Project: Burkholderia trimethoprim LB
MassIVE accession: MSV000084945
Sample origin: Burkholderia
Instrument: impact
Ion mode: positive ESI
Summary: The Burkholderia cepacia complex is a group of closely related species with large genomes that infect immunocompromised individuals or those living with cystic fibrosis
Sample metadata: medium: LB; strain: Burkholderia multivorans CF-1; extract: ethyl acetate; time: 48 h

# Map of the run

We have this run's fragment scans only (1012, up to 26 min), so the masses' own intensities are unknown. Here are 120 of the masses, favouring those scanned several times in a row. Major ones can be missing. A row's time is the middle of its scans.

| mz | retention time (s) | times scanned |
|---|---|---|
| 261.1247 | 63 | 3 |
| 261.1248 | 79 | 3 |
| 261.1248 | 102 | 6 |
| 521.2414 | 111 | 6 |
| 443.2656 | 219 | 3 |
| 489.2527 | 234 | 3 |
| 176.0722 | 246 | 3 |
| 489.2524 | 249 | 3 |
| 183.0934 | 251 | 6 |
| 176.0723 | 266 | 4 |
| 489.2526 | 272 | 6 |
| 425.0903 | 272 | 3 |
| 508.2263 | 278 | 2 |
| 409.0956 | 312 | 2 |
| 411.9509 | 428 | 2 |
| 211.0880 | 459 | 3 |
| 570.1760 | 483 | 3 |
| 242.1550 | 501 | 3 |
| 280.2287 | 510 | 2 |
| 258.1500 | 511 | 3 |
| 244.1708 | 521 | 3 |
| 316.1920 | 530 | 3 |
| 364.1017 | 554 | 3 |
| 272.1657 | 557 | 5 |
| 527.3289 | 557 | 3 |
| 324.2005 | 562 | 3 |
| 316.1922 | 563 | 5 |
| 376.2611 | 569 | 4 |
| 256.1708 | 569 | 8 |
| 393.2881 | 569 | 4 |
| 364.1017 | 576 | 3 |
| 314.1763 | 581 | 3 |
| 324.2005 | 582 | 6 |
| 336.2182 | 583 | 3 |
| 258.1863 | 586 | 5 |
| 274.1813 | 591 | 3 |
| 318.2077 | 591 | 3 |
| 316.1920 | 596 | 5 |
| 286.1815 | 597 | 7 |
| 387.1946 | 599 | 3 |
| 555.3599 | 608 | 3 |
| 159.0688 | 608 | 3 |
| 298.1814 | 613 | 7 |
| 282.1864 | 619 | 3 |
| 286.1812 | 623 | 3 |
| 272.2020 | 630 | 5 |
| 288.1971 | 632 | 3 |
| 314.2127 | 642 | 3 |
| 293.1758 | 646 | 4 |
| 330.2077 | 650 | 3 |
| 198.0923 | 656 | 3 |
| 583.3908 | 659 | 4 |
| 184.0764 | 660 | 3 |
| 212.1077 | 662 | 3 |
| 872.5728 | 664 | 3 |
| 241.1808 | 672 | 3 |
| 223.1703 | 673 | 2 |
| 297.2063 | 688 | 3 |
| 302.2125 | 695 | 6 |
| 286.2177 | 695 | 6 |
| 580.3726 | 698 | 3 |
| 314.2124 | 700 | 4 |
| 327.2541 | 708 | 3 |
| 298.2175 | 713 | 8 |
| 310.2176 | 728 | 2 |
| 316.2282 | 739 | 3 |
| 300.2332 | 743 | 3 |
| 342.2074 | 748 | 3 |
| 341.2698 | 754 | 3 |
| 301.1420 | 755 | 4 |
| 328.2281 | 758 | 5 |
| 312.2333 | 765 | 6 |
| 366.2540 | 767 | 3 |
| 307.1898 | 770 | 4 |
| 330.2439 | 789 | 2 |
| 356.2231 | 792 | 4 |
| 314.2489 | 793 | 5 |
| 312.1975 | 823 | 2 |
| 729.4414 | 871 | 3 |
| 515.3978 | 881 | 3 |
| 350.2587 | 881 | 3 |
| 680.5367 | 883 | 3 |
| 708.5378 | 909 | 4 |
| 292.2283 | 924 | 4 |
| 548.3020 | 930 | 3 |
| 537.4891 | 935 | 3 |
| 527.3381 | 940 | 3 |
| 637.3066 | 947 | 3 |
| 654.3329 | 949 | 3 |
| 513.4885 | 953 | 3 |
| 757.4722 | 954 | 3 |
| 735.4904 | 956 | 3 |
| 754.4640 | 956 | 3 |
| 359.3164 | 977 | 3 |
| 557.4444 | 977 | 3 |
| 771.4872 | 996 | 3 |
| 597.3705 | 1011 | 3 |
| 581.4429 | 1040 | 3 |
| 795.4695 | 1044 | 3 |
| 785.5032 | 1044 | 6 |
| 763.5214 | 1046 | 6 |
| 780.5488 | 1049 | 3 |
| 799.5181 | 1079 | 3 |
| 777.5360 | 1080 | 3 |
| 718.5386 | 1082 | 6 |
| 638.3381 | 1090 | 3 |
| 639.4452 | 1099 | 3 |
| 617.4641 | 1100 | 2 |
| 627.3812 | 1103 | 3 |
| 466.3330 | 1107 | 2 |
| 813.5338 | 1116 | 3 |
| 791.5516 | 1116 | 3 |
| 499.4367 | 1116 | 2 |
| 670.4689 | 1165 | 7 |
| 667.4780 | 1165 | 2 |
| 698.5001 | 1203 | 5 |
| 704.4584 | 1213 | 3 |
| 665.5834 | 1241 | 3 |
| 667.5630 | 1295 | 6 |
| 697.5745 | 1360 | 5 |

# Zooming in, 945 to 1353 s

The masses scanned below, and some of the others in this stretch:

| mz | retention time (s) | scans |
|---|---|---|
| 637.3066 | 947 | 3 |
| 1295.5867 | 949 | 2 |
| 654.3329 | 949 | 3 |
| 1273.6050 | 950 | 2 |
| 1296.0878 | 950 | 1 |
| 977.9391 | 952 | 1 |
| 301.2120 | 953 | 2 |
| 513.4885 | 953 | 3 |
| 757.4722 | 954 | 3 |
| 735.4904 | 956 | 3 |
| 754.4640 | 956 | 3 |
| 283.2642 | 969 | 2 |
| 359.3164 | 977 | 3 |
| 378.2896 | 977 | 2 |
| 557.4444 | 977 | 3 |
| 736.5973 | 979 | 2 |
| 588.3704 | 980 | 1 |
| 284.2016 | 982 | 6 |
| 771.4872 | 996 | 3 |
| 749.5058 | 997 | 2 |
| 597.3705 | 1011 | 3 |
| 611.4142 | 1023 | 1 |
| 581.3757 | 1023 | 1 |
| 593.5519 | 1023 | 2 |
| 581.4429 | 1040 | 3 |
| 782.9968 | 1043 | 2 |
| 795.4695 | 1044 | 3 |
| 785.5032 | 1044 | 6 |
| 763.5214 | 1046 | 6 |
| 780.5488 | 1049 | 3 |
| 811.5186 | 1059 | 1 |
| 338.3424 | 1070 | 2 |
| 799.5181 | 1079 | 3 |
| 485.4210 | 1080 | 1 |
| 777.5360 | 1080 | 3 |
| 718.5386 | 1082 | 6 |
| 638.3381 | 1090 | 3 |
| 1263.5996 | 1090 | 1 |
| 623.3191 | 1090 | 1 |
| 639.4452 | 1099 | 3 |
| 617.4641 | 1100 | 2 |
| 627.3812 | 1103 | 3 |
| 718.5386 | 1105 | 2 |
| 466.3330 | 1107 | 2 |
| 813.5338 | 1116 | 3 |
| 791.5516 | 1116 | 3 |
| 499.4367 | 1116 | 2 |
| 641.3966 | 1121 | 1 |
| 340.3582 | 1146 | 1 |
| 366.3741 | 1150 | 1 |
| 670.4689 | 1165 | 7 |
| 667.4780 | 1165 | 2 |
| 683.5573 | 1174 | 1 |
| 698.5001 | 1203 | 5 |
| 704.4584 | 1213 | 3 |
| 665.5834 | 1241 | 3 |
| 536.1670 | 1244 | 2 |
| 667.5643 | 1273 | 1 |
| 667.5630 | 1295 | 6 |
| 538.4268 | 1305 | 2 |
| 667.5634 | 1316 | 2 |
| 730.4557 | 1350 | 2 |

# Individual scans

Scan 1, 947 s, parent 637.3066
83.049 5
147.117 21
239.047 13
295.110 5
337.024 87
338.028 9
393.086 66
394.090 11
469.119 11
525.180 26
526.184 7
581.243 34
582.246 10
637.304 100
Best ion formula, uncertain: C33H51O8P2+.
Peaks:
- 83.049 C5H7O+
- 147.117 C11H15+
- 239.047 C11H12O4P+
- 295.110 C15H20O4P+
- 337.024 C11H15O8P2+
- 393.086 C15H23O8P2+
- 469.119 C21H27O8P2+
- 525.180 C25H35O8P2+
- 581.243 C29H43O8P2+
- 637.304 C33H51O8P2+ precursor

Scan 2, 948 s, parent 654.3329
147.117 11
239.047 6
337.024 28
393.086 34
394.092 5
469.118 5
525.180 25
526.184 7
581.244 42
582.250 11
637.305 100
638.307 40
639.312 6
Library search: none. Tentative formulas, best first: C42H44N3O4+, score 0.26. Losses from the precursor: NH3 to 637.305. Low-mass fragments fit 147.117 C11H15+.

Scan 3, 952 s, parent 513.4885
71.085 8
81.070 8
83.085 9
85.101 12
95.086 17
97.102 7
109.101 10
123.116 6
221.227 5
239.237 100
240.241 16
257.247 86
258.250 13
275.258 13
The ion is C32H65O4+.
Peaks:
- 71.085 C5H11+
- 81.070 C6H9+
- 83.085 C6H11+
- 85.101 C6H13+
- 95.086 C7H11+
- 97.102 C7H13+
- 109.101 C8H13+
- 123.116 C9H15+
- 221.227 C16H29+
- 239.237 C16H31O+
- 257.247 C16H33O2+
- 275.258 C16H35O3+

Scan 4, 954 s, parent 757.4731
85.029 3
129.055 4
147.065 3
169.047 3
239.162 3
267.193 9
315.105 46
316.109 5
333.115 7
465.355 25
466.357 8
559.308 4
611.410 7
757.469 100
Likely formula C38H70O13 ([M+Na]+, ion C38H70NaO13+). Class: Fatty Acyls.
Chance of each structure for C38H70O13 [M+Na]+:
- CCCCCCCCCCCC(CC(=O)OC(CCCCCCCCC)CC(=O)O)OC1OC(C)C(O)C(O)C1OC1OC(C)C(O)C(O)C1O (in silico): 0.21
- something else: 0.79
Peaks:
- 85.029 C4H5O2+
- 129.055 C6H9O3+
- 147.065 C6H11O4+
- 169.047 C6H10NaO4+
- 239.162 C12H24NaO3+
- 267.193 C14H28NaO3+
- 315.105 C12H20NaO8+
- 559.308 C26H48NaO11+
- 611.410 C32H60NaO9+
- 757.469 C38H70NaO13+ precursor

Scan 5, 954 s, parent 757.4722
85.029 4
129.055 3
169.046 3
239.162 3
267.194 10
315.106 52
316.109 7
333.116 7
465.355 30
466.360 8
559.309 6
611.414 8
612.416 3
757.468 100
Likely formula C38H70O13 ([M+Na]+, ion C38H70NaO13+).
Chance of each structure for C38H70O13 [M+Na]+:
- CCCCCCCCCCCC(CC(=O)OC(CCCCCCCCC)CC(=O)O)OC1OC(C)C(O)C(O)C1OC1OC(C)C(O)C(O)C1O (in silico): 0.21
- something else: 0.79
Peaks:
- 85.029 C4H5O2+
- 129.055 C6H9O3+
- 239.162 C12H24NaO3+
- 267.194 C14H28NaO3+
- 315.106 C12H20NaO8+
- 333.116 C12H22NaO9+
- 465.355 C26H50NaO5+
- 611.414 C32H60NaO9+
- 757.468 C38H70NaO13+ precursor

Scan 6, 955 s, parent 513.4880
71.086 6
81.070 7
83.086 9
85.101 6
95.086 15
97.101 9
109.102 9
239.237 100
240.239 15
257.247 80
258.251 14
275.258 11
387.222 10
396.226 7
The ion is C32H65O4+.
Peaks:
- 71.086 C5H11+
- 81.070 C6H9+
- 83.086 C6H11+
- 85.101 C6H13+
- 95.086 C7H11+
- 97.101 C7H13+
- 109.102 C8H13+
- 239.237 C16H31O+
- 257.247 C16H33O2+
- 275.258 C16H35O3+

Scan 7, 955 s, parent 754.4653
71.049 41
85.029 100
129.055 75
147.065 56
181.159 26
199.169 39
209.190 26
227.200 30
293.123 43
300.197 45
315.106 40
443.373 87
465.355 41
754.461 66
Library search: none. Tentative formulas, best first: C40H69NO10P+, score 0.15. Low-mass fragments fit 85.029 C4H5O2+.

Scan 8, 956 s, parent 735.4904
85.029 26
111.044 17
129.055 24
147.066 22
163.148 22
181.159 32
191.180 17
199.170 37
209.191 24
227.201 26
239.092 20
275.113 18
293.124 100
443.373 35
Elutes with scan 4, and the two masses fit one molecule, C38H70O13, as [M+Na]+ there and [M+H]+ here. That would make the ion C38H71O13+.
Chance of each structure for C38H70O13 [M+H]+:
- CCCCCCCCCCCC(CC(=O)OC(CCCCCCCCC)CC(=O)O)OC1OC(C)C(O)C(O)C1OC1OC(C)C(O)C(O)C1O (in silico): 0.12
- CCCCCCCCCCCC(CC(=O)O)OC(=O)CC(CCCCCCCCC)OC1OC(C)C(O)C(O)C1OC1OC(C)C(O)C(O)C1O (in silico): 0.06
- something else: 0.82
Peaks:
- 85.029 C4H5O2+
- 111.044 C6H7O2+
- 129.055 C6H9O3+
- 147.066 C6H11O4+
- 163.148 C12H19+
- 181.159 C12H21O+
- 191.180 C14H23+
- 199.170 C12H23O2+
- 209.191 C14H25O+
- 227.201 C14H27O2+
- 239.092 C12H15O5+
- 275.113 C12H19O7+
- 293.124 C12H21O8+
- 443.373 C26H51O5+

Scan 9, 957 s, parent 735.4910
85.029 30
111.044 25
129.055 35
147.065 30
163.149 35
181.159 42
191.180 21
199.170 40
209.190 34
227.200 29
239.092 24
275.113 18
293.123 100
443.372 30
Comes out with scan 4, and the two masses fit one molecule, C38H70O13, as [M+Na]+ there and [M+H]+ here. So this ion is probably C38H71O13+.
Chance of each structure for C38H70O13 [M+H]+:
- CCCCCCCCCCCC(CC(=O)OC(CCCCCCCCC)CC(=O)O)OC1OC(C)C(O)C(O)C1OC1OC(C)C(O)C(O)C1O (in silico): 0.12
- CCCCCCCCCCCC(CC(=O)O)OC(=O)CC(CCCCCCCCC)OC1OC(C)C(O)C(O)C1OC1OC(C)C(O)C(O)C1O (in silico): 0.06
- something else: 0.82
Peaks:
- 85.029 C4H5O2+
- 111.044 C6H7O2+
- 129.055 C6H9O3+
- 147.065 C6H11O4+
- 163.149 C12H19+
- 181.159 C12H21O+
- 191.180 C14H23+
- 199.170 C12H23O2+
- 209.190 C14H25O+
- 227.200 C14H27O2+
- 239.092 C12H15O5+
- 275.113 C12H19O7+
- 293.123 C12H21O8+
- 443.372 C26H51O5+

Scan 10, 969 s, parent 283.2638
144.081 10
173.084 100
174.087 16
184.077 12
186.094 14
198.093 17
The ion is C18H35O2+. This scan alone may not settle the call. Some main peaks are unassigned, so the spectrum may be mixed.

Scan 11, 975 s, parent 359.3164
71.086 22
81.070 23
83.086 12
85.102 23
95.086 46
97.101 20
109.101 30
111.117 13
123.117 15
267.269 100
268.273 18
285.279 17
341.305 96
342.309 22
C21H42O4, [M+H]+: MG 18:0 or an isomer (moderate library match). Branching and the place of the chain on the backbone are not determined.
Peaks:
- 71.086 C5H11+
- 81.070 C6H9+
- 83.086 C6H11+
- 85.102 C6H13+
- 95.086 C7H11+
- 97.101 C7H13+
- 109.101 C8H13+
- 111.117 C8H15+
- 123.117 C9H15+
- 267.269 C18H35O+
- 285.279 C18H37O2+
- 341.305 C21H41O3+

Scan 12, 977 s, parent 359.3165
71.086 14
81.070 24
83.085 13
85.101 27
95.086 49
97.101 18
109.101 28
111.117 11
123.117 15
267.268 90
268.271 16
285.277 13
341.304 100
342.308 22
C21H42O4, [M+H]+: MG 18:0 or an isomer (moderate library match). The spectrum gives chain length, not branching or attachment site.
Peaks:
- 71.086 C5H11+
- 81.070 C6H9+
- 83.085 C6H11+
- 85.101 C6H13+
- 95.086 C7H11+
- 97.101 C7H13+
- 109.101 C8H13+
- 111.117 C8H15+
- 123.117 C9H15+
- 267.268 C18H35O+
- 285.277 C18H37O2+
- 341.304 C21H41O3+

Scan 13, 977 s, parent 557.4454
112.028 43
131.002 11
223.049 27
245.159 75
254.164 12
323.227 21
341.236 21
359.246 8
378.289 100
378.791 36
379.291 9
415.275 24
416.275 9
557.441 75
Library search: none. No confident formula.

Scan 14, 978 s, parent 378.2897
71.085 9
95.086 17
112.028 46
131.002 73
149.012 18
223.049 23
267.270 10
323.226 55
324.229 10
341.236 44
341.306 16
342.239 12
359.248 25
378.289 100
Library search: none. No confident formula. Low-mass fragments fit 95.086 C7H11+, 71.085 C5H11+.

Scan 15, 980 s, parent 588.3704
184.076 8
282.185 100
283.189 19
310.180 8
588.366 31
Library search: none. Tentative formulas, best first: C37H50NO5+, score 0.31.

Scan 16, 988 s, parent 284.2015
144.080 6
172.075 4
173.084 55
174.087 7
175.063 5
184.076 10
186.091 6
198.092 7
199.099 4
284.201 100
[M+H]+ of C19H25NO; best candidate, uncertain: 3-methyl-2-[(E)-non-2-enyl]-1H-quinolin-4-one, CCCCCCC=CCc1[nH]c2ccccc2c(=O)c1C. Class: Quinolines and derivatives.
Chance of each structure for C19H25NO [M+H]+:
- 3-methyl-2-[(E)-non-2-enyl]-1H-quinolin-4-one, CCCCCCC=CCc1[nH]c2ccccc2c(=O)c1C: 0.61
- 2-methyl-3-[(Z)-non-2-enyl]-1H-quinolin-4-one, CCCCCCC=CCc1c(C)[nH]c2ccccc2c1=O: 0.06
- something else: 0.33
Peaks:
- 144.080 C10H10N+
- 172.075 C11H10NO+
- 173.084 C11H11NO+•
- 184.076 C12H10NO+
- 186.091 C12H12NO+
- 198.092 C13H12NO+
- 284.201 C19H26NO+ precursor

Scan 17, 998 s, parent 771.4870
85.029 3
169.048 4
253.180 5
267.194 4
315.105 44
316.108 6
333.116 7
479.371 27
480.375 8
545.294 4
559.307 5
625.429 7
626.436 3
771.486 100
Likely formula C39H72O13 ([M+Na]+, ion C39H72NaO13+).
Chance of each structure for C39H72O13 [M+Na]+:
- CCCCCCCCCCCC(CC(=O)OC(CCCCCCCCCC)CC(=O)O)OC1OC(C)C(O)C(O)C1OC1OC(C)C(O)C(O)C1O (in silico): 0.13
- CCCCCCCCCCCC(CC(=O)O)OC(=O)CC(CCCCCCCCCC)OC1OC(C)C(O)C(O)C1OC1OC(C)C(O)C(O)C1O (in silico): 0.04
- something else: 0.83
Peaks:
- 85.029 C4H5O2+
- 169.048 C6H10NaO4+
- 267.194 C14H28NaO3+
- 315.105 C12H20NaO8+
- 559.307 C26H48NaO11+
- 625.429 C33H62NaO9+
- 771.486 C39H72NaO13+ precursor

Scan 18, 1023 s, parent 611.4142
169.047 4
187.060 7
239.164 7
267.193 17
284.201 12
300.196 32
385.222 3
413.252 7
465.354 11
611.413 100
Likely formula C32H60O9 ([M+Na]+, ion C32H60NaO9+).
Chance of each structure for C32H60O9 [M+Na]+:
- CCCCCCCCCCCC(CC(=O)OC(CCCCCCCCC)CC(=O)O)OC1OC(C)C(O)C(O)C1O: 0.48
- CCCCCCCCCCCC(CC(=O)O)OC(=O)CC(CCCCCCCCC)OC1OC(C)C(O)C(O)C1O (in silico): 0.09
- something else: 0.43
Peaks:
- 169.047 C6H10NaO4+
- 187.060 C8H11O5+
- 267.193 C14H28NaO3+
- 465.354 C26H50NaO5+
- 611.413 C32H60NaO9+ precursor

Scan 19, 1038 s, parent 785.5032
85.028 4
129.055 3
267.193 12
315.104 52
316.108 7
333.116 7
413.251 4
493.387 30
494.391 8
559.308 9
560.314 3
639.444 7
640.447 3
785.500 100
[M+Na]+ of C40H74O13; probably CCCCCCCCCCCC(CC(=O)O)OC(=O)CC(CCCCCCCCCCC)OC1OC(C)C(O)C(O)C1OC1OC(C)C(O)C(O)C1O or a near isomer.
Peaks:
- 85.028 C4H5O2+
- 129.055 C6H9O3+
- 267.193 C14H28NaO3+
- 333.116 C12H22NaO9+
- 559.308 C26H48NaO11+
- 639.444 C34H64NaO9+
- 785.500 C40H74NaO13+ precursor

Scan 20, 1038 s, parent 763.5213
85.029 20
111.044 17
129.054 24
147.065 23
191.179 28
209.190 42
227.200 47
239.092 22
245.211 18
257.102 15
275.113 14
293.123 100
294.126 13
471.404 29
Comes out with scan 19, and together they fit one molecule, C40H74O13, as [M+Na]+ there and [M+H]+ here. [M+H]+ of C40H74O13; a weak lead is CCCCCCCCCCCC(CC(=O)O)OC(=O)CC(CCCCCCCCCCC)OC1OC(C)C(O)C(O)C1OC1OC(C)C(O)C(O)C1O or something close to it.
Peaks:
- 85.029 C4H5O2+
- 111.044 C6H7O2+
- 129.054 C6H9O3+
- 147.065 C6H11O4+
- 191.179 C14H23+
- 209.190 C14H25O+
- 227.200 C14H27O2+
- 239.092 C12H15O5+
- 245.211 C14H29O3+
- 257.102 C12H17O6+
- 275.113 C12H19O7+
- 293.123 C12H21O8+
- 471.404 C28H55O5+

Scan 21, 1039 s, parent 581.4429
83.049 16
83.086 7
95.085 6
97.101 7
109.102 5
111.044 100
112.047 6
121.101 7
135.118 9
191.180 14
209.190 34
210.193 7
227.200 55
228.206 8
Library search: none. Tentative formulas, best first: C34H61O7+, score 0.77; C32H62NaO7+, score 0.09. Top candidate: [M+H]+ of C34H60O7. If C34H61O7+: fragments: 227.200 C14H27O2+, 209.190 C14H25O+, 191.180 C14H23+, 135.118 C10H15+, 121.101 C9H13+, 111.044 C6H7O2+, 109.102 C8H13+, 97.101 C7H13+, 95.085 C7H11+, 83.086 C6H11+, 83.049 C5H7O+.

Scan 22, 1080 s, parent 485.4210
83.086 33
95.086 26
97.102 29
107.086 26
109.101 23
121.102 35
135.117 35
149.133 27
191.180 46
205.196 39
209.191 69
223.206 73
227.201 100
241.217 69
Best ion formula, uncertain: C29H57O5+.
Chance of each structure for C29H56O5 [M+H]+:
- CCCCCCCCCCCC(O)CC(=O)OC(CCCCCCCCCCC)CC(=O)OC (in silico): 0.11
- something else: 0.89
Peaks:
- 83.086 C6H11+
- 95.086 C7H11+
- 97.102 C7H13+
- 107.086 C8H11+
- 109.101 C8H13+
- 121.102 C9H13+
- 135.117 C10H15+
- 149.133 C11H17+
- 191.180 C14H23+
- 205.196 C15H25+
- 209.191 C14H25O+
- 223.206 C15H27O+
- 227.201 C14H27O2+
- 241.217 C15H29O2+

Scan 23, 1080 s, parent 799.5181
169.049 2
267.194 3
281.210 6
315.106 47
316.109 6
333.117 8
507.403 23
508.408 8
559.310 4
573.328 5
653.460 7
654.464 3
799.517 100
Likely formula C41H76O13 ([M+Na]+, ion C41H76NaO13+).
Peaks:
- 169.049 C8H9O4+
- 281.210 C15H30NaO3+
- 653.460 C35H66NaO9+
- 799.517 C41H76NaO13+ precursor

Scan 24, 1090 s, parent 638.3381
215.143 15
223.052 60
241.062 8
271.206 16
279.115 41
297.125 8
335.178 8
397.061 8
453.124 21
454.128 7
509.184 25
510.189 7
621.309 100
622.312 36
Best ion formula, uncertain: C33H54NO7P2+.
Chance of each structure for C33H50O7P2 [M+NH4]+:
- CC(C)(C)c1ccc(OP2OCC3(CO2)COP(=O)(Oc2ccc(C(C)(C)C)cc2C(C)(C)C)OC3)c(C(C)(C)C)c1: 0.45
- something else: 0.55
Peaks:
- 215.143 C15H19O+
- 223.052 C11H12O3P+
- 241.062 C11H14O4P+
- 271.206 C19H27O+
- 279.115 C15H20O3P+
- 297.125 C15H22O4P+
- 397.061 C17H19O7P2+
- 453.124 C21H27O7P2+
- 509.184 C25H35O7P2+
- 621.309 C33H51O7P2+

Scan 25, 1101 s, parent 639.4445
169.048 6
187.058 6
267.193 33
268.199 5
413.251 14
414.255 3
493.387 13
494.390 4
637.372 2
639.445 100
[M+Na]+ of C34H64O9; a weak lead is CCCCCCCCCCCC(CC(=O)O)OC(=O)CC(CCCCCCCCCCC)OC1OC(C)C(O)C(O)C1O or something close to it. Class: Fatty Acyls.
Peaks:
- 169.048 C6H10NaO4+
- 187.058 C6H12NaO5+
- 267.193 C14H28NaO3+
- 413.251 C20H38NaO7+
- 493.387 C28H54NaO5+
- 639.445 C34H64NaO9+ precursor

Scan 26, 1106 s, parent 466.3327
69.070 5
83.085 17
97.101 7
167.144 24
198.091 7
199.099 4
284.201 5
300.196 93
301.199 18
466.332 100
Best ion formula, uncertain: C30H44NO3+.
Peaks:
- 69.070 C5H9+
- 83.085 C6H11+
- 97.101 C7H13+
- 167.144 C11H19O+
- 198.091 C13H12NO+
- 284.201 C19H26NO+
- 300.196 C19H26NO2+
- 466.332 C30H44NO3+ precursor

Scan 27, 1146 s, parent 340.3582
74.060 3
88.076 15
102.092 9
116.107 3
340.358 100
[M+H]+ of C22H45NO; a weak lead is Docosanamide, CCCCCCCCCCCCCCCCCCCCCC(N)=O or something close to it.
Peaks:
- 74.060 C3H8NO+
- 88.076 C4H10NO+
- 102.092 C5H12NO+
- 116.107 C6H14NO+
- 340.358 C22H46NO+ precursor

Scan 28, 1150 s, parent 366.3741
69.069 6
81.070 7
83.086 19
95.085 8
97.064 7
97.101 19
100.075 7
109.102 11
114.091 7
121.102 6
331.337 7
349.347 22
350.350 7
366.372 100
Likely formula C24H47NO ([M+H]+, ion C24H48NO+).
Peaks:
- 69.069 C5H9+
- 81.070 C6H9+
- 83.086 C6H11+
- 95.085 C7H11+
- 97.064 C6H9O+
- 97.101 C7H13+
- 100.075 C5H10NO+
- 109.102 C8H13+
- 114.091 C6H12NO+
- 121.102 C9H13+
- 331.337 C24H43+
- 349.347 C24H45O+
- 366.372 C24H48NO+ precursor

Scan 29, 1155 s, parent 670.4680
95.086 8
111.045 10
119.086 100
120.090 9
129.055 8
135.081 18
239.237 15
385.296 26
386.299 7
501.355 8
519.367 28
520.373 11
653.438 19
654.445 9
Best ion formula, uncertain: C40H64NO7+.
Chance of each structure for C40H60O7 [M+NH4]+:
- CCCCCCCCCCCCCCCC(=O)OCC(O)C1OC(c2ccc(C)c(C)c2)OC2COC(c3ccc(C)c(C)c3)OC21 (in silico): 0.11
- CCCCCCCCCCCCCCCC(=O)OC(CO)C1OC(c2ccc(C)c(C)c2)OC2COC(c3ccc(C)c(C)c3)OC21 (in silico): 0.03
- something else: 0.86
Peaks:
- 95.086 C7H11+
- 111.045 C6H7O2+
- 119.086 C9H11+
- 129.055 C6H9O3+
- 135.081 C9H11O+
- 239.237 C16H31O+
- 385.296 C22H41O5+
- 501.355 C31H49O5+
- 519.367 C31H51O6+
- 653.438 C40H61O7+

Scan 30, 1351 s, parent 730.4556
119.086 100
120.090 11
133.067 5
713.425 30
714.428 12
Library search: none. Tentative formulas, best first: C45H59F3N3O2+, score 0.14. Losses from the precursor: NH3 to 713.425. Low-mass fragments fit 119.086 C9H11+.

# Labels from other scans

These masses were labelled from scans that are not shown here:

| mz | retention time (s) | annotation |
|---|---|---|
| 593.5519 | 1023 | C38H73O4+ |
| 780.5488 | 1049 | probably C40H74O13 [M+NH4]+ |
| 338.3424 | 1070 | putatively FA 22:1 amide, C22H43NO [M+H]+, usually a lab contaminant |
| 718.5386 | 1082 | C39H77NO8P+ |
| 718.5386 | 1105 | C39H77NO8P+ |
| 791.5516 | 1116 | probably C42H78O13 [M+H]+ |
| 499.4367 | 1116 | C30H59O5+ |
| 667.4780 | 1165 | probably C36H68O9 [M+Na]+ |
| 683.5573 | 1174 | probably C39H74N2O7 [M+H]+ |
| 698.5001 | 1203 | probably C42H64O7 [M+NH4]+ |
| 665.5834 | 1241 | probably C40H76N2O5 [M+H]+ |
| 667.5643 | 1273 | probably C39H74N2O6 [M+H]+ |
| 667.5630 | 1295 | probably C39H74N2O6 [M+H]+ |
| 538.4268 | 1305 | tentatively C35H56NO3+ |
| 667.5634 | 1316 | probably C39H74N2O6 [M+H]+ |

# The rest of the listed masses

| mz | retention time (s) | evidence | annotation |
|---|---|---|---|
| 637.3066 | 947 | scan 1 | tentatively C33H51O8P2+ |
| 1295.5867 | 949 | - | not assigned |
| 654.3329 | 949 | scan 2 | not assigned |
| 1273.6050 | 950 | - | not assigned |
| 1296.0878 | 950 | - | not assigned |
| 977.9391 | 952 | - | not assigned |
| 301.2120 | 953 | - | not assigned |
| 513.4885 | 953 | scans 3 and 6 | C32H65O4+ |
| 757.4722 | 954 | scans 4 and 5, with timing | probably [M+Na]+ of the molecule that gives 735.4904 (C38H70O13) |
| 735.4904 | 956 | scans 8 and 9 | probably C38H70O13 [M+H]+ |
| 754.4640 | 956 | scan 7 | not assigned |
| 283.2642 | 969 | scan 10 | probably C18H35O2+ (the spectrum may be mixed) |
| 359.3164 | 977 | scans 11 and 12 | tentatively MG 18:0 or an isomer, C21H42O4 [M+H]+ |
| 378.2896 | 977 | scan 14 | not assigned |
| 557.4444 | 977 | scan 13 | not assigned |
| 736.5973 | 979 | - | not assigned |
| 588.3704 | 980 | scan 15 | not assigned |
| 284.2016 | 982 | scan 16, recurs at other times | tentatively 3-methyl-2-[(E)-non-2-enyl]-1H-quinolin-4-one, C19H25NO [M+H]+ (perhaps background, or a peak's tail) |
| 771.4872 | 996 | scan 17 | probably C39H72O13 [M+Na]+ |
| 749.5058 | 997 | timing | probably [M+H]+ of the molecule that gives 771.4872 (C39H72O13) |
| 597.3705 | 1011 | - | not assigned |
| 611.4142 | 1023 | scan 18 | probably C32H60O9 [M+Na]+ |
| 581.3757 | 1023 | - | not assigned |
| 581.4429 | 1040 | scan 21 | not assigned |
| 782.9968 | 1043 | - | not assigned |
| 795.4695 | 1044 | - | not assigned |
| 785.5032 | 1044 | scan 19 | likely CCCCCCCCCCCC(CC(=O)O)OC(=O)CC(CCCCCCCCCCC)OC1OC(C)C(O)C(O)C1OC1OC(C)C(O)C(O)C1O or an isomer, C40H74O13 [M+Na]+ |
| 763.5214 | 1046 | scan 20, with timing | probably [M+H]+ of the molecule that gives 785.5032 (C40H74O13) |
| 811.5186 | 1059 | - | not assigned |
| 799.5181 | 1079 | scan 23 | probably C41H76O13 [M+Na]+ |
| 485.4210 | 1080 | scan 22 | tentatively C29H57O5+ |
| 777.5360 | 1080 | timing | probably [M+H]+ of the molecule that gives 799.5181 (C41H76O13) |
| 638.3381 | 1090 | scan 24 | tentatively C33H54NO7P2+ |
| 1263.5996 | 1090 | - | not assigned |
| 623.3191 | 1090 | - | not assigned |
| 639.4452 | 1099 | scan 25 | tentatively CCCCCCCCCCCC(CC(=O)O)OC(=O)CC(CCCCCCCCCCC)OC1OC(C)C(O)C(O)C1O or an isomer, C34H64O9 [M+Na]+ |
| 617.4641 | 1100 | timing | probably [M+H]+ of the molecule that gives 639.4452 (C34H64O9) |
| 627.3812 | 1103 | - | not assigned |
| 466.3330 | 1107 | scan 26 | tentatively C30H44NO3+ |
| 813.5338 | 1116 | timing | probably [M+Na]+ of the molecule that gives 791.5516 (C42H78O13) |
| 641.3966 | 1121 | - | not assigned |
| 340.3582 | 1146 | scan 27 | tentatively Docosanamide or an isomer, C22H45NO [M+H]+, usually a lab contaminant |
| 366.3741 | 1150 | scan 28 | probably C24H47NO [M+H]+ |
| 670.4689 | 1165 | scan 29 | tentatively C40H64NO7+ |
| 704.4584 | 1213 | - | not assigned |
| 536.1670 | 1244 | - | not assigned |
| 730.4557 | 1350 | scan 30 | not assigned |

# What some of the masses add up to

- At 956 s, 2 masses probably come from one molecule, C38H70O13: 735.4904 [M+H]+ and 757.4722 [M+Na]+.
- At 996 s, 2 masses probably come from one molecule, C39H72O13: 771.4872 [M+Na]+ and 749.5058 [M+H]+.
- At 1044 s, 2 masses probably come from one molecule, likely CCCCCCCCCCCC(CC(=O)O)OC(=O)CC(CCCCCCCCCCC)OC1OC(C)C(O)C(O)C1OC1OC(C)C(O)C(O)C1O or an isomer (C40H74O13): 785.5032 [M+Na]+ and 763.5214 [M+H]+.
- At 1079 s, 2 masses probably come from one molecule, C41H76O13: 799.5181 [M+Na]+ and 777.5360 [M+H]+.
- At 1099 s, 2 masses probably come from one molecule, tentatively CCCCCCCCCCCC(CC(=O)O)OC(=O)CC(CCCCCCCCCCC)OC1OC(C)C(O)C(O)C1O or an isomer (C34H64O9): 639.4452 [M+Na]+ and 617.4641 [M+H]+.
- At 1116 s, 2 masses probably come from one molecule, C42H78O13: 791.5516 [M+H]+ and 813.5338 [M+Na]+.